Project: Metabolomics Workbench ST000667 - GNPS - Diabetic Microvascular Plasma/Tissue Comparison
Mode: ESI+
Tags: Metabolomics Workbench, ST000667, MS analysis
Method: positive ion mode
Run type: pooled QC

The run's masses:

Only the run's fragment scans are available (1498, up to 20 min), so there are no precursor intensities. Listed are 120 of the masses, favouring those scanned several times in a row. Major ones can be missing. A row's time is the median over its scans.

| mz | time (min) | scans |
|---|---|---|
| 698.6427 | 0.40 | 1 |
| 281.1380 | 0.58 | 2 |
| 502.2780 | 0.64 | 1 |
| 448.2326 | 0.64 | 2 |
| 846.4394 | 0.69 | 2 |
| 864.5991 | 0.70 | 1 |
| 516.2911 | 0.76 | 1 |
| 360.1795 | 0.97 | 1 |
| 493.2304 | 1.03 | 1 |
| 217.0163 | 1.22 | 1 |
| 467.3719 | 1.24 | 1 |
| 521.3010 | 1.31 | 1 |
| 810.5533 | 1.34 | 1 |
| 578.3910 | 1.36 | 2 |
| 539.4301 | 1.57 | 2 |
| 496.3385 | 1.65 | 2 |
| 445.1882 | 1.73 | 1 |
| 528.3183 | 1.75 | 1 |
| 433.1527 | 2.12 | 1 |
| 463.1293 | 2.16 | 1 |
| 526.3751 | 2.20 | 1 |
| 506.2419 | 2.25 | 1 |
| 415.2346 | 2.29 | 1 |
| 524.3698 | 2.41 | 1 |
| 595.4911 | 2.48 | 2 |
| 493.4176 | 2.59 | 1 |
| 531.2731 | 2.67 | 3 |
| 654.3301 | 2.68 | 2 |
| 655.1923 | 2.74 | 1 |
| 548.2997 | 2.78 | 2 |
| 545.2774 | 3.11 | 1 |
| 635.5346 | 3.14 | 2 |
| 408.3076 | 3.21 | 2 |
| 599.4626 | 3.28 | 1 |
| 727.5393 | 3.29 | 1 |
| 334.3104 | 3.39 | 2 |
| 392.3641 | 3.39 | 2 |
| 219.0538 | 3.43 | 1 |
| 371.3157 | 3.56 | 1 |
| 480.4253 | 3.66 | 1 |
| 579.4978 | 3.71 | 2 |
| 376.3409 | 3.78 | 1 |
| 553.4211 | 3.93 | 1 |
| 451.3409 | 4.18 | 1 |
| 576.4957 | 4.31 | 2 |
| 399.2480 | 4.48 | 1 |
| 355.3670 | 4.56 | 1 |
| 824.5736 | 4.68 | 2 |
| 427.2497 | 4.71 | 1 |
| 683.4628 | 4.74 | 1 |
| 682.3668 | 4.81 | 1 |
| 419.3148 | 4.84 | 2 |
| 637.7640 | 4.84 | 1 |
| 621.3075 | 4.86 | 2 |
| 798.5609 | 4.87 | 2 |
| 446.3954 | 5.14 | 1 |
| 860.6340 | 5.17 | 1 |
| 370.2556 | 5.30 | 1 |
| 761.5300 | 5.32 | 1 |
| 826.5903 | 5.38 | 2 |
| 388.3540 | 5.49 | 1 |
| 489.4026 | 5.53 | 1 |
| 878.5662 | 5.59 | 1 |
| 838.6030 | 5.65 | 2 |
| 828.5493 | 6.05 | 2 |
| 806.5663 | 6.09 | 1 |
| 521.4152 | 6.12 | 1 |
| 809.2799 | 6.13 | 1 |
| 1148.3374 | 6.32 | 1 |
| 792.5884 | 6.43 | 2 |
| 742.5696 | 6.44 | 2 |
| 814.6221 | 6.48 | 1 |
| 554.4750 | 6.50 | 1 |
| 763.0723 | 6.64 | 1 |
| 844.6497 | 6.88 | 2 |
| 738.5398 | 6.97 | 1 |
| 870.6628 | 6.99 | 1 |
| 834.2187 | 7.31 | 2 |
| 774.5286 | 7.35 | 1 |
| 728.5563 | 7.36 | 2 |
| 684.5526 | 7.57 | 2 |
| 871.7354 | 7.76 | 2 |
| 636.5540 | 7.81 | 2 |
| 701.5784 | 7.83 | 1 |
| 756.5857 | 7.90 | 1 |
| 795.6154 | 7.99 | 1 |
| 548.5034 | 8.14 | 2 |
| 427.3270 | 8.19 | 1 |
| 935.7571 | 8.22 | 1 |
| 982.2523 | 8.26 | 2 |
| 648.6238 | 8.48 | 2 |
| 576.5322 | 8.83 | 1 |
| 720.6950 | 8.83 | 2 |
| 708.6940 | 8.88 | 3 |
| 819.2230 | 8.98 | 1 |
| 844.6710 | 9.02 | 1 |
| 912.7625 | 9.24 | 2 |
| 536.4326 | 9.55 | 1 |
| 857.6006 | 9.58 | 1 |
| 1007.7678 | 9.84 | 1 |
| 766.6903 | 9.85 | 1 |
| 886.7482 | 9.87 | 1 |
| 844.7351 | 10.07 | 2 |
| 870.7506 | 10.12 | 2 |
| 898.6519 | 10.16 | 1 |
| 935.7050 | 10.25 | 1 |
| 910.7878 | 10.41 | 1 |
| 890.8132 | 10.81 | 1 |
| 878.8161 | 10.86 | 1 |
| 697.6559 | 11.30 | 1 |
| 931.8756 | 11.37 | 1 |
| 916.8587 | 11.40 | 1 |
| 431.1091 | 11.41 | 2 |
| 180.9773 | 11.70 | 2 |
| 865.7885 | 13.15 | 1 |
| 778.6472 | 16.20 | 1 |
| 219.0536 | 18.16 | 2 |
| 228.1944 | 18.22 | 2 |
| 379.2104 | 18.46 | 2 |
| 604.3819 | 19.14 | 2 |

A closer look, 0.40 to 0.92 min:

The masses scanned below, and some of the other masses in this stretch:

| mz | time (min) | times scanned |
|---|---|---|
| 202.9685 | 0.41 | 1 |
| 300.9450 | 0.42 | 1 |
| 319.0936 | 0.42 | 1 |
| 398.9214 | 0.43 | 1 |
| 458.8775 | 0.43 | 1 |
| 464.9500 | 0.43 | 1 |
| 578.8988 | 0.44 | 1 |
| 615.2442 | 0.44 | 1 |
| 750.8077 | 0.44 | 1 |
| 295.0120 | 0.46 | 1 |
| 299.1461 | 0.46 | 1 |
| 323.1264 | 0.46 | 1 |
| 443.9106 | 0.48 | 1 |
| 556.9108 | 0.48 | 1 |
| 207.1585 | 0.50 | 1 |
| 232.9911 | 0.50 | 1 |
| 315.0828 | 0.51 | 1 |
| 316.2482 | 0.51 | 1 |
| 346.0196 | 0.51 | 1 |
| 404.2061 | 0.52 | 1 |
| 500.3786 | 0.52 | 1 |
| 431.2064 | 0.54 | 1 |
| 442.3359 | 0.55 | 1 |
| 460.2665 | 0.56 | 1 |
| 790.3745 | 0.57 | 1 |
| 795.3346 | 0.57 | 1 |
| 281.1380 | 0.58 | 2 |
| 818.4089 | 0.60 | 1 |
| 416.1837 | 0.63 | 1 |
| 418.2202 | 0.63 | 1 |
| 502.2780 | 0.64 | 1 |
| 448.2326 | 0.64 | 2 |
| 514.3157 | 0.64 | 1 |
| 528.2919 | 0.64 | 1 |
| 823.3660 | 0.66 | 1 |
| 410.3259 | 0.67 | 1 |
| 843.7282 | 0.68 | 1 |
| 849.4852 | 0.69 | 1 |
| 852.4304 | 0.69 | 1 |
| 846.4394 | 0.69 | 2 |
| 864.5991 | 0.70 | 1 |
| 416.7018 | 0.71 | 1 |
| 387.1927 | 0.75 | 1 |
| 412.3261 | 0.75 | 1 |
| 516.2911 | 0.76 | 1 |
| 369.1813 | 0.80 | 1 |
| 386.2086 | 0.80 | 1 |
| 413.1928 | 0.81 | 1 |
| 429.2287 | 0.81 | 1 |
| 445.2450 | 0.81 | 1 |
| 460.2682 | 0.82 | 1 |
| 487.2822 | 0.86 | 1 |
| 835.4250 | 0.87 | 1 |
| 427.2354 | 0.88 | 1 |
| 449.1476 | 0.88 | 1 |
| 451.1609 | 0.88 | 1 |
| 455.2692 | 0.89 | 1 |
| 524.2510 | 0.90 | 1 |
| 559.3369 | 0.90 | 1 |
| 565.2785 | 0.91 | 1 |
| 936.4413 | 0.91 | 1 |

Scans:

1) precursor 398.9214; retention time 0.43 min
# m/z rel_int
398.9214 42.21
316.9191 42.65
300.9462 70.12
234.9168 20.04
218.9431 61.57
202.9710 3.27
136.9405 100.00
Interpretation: Likely inorganic or metal-containing ion.

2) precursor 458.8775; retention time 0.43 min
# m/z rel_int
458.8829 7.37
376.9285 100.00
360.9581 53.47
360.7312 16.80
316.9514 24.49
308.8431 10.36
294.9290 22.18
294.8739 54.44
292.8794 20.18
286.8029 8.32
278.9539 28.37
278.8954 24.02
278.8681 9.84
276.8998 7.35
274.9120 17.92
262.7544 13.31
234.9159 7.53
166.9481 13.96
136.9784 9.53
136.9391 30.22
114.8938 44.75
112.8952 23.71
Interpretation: Likely inorganic or metal-containing ion.

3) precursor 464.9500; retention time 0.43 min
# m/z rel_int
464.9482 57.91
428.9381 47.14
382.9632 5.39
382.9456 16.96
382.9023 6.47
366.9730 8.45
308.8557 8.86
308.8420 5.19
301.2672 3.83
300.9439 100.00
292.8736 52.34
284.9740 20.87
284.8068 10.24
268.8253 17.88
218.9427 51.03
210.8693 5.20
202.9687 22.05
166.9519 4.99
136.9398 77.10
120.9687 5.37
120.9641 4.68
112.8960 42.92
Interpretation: Likely inorganic or metal-containing ion.

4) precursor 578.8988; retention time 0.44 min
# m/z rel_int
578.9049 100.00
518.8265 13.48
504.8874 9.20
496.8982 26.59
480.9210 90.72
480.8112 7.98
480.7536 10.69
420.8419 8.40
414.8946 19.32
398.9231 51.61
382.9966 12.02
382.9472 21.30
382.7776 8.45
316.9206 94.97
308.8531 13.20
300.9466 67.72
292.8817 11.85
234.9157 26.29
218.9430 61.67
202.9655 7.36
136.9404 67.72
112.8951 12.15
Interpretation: Likely inorganic or metal-containing ion.

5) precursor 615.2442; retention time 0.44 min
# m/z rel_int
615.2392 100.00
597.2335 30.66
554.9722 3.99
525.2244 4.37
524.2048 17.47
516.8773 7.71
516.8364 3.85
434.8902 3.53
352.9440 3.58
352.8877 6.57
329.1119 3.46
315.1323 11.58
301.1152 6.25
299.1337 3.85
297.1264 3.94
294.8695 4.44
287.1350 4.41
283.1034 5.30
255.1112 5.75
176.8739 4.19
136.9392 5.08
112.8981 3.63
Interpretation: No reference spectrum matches. Formula candidates: C33H35N4O8+ 0.15.

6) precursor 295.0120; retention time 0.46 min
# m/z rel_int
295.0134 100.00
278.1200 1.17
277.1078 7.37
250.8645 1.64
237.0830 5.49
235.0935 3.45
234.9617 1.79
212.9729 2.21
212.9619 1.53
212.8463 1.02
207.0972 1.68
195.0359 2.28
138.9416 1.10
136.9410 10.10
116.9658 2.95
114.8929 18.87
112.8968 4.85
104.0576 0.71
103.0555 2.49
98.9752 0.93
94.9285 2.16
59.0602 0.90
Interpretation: Likely inorganic or metal-containing ion.

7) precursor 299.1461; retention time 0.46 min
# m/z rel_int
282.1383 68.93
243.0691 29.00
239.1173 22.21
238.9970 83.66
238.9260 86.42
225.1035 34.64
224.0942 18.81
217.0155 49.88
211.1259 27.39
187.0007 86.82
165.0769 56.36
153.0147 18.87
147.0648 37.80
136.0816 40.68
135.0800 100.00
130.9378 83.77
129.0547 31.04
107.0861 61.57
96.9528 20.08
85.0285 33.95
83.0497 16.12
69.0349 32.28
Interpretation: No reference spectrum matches. No formula scored well. By mass alone: 107.0861 C8H11+, 85.0285 C4H5O2+, 83.0497 C5H7O+.

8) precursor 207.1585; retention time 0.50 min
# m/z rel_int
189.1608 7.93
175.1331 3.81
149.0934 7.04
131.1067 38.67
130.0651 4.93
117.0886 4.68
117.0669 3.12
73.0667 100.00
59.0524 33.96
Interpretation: Composition C10H23O4+; not identified further. This ion alone may not settle the call.

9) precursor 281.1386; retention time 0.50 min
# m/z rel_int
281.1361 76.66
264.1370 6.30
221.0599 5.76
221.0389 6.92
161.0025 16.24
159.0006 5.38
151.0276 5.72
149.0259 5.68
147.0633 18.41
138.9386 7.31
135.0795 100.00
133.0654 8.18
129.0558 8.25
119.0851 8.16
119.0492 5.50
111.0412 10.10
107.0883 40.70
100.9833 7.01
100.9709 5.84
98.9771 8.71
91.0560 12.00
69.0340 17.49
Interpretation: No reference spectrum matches. No formula scored well. By mass alone: 129.0558 C6H9O3+, 69.0340 C4H5O+.

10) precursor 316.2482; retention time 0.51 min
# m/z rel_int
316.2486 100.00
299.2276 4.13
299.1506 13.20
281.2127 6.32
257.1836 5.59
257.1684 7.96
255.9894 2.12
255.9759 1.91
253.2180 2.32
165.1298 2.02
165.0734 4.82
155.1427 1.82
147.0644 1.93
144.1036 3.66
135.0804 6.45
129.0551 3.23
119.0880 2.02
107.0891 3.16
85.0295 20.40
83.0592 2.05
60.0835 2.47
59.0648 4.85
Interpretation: Tentative composition C17H34NO4+.

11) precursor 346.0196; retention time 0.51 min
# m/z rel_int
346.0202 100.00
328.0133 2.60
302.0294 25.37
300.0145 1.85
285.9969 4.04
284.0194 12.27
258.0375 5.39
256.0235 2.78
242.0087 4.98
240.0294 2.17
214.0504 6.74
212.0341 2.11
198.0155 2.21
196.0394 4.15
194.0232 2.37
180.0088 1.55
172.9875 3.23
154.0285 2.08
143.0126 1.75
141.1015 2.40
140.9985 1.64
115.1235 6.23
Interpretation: Likely metal adduct ion.

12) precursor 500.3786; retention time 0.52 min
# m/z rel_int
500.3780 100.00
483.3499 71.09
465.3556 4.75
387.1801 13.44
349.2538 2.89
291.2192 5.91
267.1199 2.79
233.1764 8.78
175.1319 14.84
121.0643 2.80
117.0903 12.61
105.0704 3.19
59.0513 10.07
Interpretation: Composition C24H54NO9+; not identified further. A better scan would help confirm this.

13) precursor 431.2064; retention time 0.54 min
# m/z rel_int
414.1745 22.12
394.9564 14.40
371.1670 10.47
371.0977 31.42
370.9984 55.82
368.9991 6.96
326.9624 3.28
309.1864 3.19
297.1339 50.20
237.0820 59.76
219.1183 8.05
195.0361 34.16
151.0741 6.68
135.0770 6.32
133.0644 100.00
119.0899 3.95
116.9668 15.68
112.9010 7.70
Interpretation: Tentative composition C24H31O7+. This ion alone may not settle the call.

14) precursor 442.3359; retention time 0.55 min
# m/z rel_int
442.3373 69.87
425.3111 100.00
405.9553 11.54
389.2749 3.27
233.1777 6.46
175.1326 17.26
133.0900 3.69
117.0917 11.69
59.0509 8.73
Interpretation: Likely PPG (7), CC(O)COC(C)COC(C)COC(C)COC(C)COC(C)COC(C)CO or a close isomer (C21H44O8, [M+NH4]+). Likely class: Organooxygen compounds.
Fragment ions: m/z 442.3373 C21H48NO8+ (precursor) | m/z 425.3111 C21H45O8+ (loss of NH3) | m/z 175.1326 C9H19O3+ | m/z 117.0917 C6H13O2+
Possible structures for C21H44O8 [M+NH4]+ (probability): PPG (7), CC(O)COC(C)COC(C)COC(C)COC(C)COC(C)COC(C)CO, p=41% | CC(O)COCC(C)OCC(C)OCC(C)OCC(C)OCC(C)OCC(C)O, p=7% | OCCCOCCCOCCCOCCCOCCCOCCCOCCCO, p=6% | none of these, p=46%

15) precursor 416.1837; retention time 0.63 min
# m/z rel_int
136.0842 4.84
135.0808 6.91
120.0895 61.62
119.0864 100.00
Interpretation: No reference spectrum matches. No formula scored well. By mass alone: 119.0864 C9H11+.

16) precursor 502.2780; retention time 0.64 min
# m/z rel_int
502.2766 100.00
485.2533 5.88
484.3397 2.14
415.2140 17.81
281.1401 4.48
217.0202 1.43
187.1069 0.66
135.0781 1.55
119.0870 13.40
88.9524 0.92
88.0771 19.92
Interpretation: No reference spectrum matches. No formula scored well. Neutral losses: NH3 to 485.2533. By mass alone: 119.0870 C9H11+.

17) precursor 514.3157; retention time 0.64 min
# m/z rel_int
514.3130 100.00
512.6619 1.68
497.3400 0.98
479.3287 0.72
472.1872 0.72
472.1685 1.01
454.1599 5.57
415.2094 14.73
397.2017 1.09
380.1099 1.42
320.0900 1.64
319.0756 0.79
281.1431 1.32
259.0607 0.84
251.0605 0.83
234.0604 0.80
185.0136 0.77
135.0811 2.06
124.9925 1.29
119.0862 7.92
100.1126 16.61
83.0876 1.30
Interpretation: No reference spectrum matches. No formula scored well. By mass alone: 119.0862 C9H11+, 100.1126 C6H14N+.

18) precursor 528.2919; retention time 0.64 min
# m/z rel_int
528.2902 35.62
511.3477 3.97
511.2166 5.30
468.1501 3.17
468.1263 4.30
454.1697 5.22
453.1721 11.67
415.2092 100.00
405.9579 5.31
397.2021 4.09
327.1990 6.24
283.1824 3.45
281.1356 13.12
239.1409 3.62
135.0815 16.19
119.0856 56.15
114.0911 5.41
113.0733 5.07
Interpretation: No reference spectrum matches. No formula scored well. By mass alone: 135.0815 C9H11O+, 119.0856 C9H11+.

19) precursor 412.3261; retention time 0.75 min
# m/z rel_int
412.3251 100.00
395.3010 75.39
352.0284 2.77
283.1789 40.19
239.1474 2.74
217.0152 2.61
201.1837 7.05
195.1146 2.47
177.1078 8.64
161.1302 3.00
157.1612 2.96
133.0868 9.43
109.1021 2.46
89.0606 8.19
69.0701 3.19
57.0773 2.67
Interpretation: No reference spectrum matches. No formula scored well. Neutral losses: NH3 to 395.3010. By mass alone: 133.0868 C6H13O3+, 89.0606 C4H9O2+.

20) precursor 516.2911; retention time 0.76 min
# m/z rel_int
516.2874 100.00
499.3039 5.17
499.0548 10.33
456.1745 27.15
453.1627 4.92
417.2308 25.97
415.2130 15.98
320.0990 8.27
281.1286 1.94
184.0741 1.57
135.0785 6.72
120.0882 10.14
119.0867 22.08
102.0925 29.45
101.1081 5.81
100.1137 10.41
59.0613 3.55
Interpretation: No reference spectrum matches. No formula scored well. By mass alone: 119.0867 C9H11+, 102.0925 C5H12NO+, 101.1081 C5H13N2+, 59.0613 C2H7N2+.

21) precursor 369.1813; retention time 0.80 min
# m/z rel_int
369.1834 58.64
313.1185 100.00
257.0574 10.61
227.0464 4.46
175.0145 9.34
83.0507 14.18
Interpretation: Tentative composition C21H25N2O4+.
Fragment ions: m/z 369.1834 C21H25N2O4+ (precursor) | m/z 313.1185 C17H17N2O4+ (loss of C4H8) | m/z 257.0574 C13H9N2O4+ | m/z 227.0464 C12H7N2O3+

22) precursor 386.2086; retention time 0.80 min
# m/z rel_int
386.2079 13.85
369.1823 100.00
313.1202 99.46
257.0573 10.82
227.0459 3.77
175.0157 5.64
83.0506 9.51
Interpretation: Tentative composition C19H33NO5P+.
Fragment ions: m/z 386.2079 C19H33NO5P+ (precursor) | m/z 369.1823 C19H30O5P+ (loss of NH3) | m/z 313.1202 C15H22O5P+ (loss of C4H11N) | m/z 257.0573 C11H14O5P+ | m/z 175.0157 C6H8O4P+

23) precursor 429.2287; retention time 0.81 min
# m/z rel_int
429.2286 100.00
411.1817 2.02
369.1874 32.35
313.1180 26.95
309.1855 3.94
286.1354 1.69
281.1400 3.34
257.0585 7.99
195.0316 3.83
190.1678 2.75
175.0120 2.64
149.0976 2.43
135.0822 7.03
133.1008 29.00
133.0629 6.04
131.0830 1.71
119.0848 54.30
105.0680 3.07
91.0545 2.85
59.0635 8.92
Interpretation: Tentative composition C25H33O6+. A better scan would help confirm this.

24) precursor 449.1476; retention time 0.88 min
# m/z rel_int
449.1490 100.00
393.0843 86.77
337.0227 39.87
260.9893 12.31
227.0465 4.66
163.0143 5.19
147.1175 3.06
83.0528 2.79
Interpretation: Tentative composition C19H31O8P2+. A better scan would help confirm this.

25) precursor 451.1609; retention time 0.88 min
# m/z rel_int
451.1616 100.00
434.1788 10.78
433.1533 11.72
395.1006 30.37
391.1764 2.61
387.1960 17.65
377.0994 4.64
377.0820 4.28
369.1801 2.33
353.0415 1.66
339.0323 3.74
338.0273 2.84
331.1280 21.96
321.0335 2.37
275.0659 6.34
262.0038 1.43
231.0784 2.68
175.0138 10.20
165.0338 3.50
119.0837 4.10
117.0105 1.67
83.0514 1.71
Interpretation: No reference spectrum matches. No formula scored well. Neutral losses: H2O to 433.1533, C4H8 to 395.1006.

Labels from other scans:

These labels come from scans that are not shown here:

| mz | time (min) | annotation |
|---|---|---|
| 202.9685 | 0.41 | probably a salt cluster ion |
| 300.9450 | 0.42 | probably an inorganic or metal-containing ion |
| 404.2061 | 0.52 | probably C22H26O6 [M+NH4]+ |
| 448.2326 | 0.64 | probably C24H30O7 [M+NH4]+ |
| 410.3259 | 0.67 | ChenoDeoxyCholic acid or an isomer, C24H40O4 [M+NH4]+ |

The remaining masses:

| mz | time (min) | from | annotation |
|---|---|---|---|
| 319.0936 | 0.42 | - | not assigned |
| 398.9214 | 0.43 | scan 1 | probably an inorganic or metal-containing ion |
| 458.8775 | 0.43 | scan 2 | probably an inorganic or metal-containing ion |
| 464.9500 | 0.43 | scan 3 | probably an inorganic or metal-containing ion |
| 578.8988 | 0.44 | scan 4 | probably an inorganic or metal-containing ion |
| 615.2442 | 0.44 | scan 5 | not assigned |
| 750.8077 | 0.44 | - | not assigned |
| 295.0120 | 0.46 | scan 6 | probably an inorganic or metal-containing ion |
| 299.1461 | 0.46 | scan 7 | not assigned |
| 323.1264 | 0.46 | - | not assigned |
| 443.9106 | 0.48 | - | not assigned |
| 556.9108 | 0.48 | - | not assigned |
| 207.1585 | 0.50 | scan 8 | probably C10H23O4+ |
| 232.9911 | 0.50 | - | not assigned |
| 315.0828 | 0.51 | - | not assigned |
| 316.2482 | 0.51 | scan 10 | tentatively C17H34NO4+ |
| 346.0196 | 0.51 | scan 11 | probably a metal adduct ion |
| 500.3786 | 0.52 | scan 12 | probably C24H54NO9+ |
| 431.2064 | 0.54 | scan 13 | tentatively C24H31O7+ |
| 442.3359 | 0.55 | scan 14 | likely PPG (7) or an isomer, C21H44O8 [M+NH4]+, usually a lab contaminant |
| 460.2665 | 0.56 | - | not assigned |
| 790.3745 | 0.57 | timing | probably [2M+NH4]+ of the molecule that gives 404.2061 (C22H26O6) |
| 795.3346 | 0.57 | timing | probably [2M+Na]+ of the molecule that gives 404.2061 (C22H26O6) |
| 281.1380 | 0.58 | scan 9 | not assigned |
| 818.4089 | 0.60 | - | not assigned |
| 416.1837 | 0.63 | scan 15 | not assigned |
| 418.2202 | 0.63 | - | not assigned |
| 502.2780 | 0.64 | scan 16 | not assigned |
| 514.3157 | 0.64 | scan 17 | not assigned |
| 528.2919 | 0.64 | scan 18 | not assigned |
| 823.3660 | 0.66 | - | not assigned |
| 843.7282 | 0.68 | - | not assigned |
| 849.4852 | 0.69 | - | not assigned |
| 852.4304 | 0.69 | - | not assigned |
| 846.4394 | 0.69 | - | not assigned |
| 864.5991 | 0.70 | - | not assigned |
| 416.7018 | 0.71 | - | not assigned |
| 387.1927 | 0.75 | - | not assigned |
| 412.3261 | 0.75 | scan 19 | not assigned |
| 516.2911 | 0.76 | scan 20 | not assigned |
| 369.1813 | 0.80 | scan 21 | tentatively C21H25N2O4+ |
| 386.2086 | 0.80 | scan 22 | tentatively C19H33NO5P+ |
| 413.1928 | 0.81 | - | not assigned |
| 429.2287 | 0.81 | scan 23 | tentatively C25H33O6+ |
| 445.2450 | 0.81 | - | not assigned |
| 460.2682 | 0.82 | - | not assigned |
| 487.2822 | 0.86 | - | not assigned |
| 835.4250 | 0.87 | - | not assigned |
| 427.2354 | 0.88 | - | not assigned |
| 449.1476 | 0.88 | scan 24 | tentatively C19H31O8P2+ |
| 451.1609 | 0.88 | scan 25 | not assigned |
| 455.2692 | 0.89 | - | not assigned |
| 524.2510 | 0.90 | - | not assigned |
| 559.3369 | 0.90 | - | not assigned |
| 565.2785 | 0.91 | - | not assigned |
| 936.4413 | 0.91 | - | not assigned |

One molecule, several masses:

- At 0.52 min, 3 masses probably come from one molecule, C22H26O6: 404.2061 [M+NH4]+, 795.3346 [2M+Na]+ and 790.3745 [2M+NH4]+.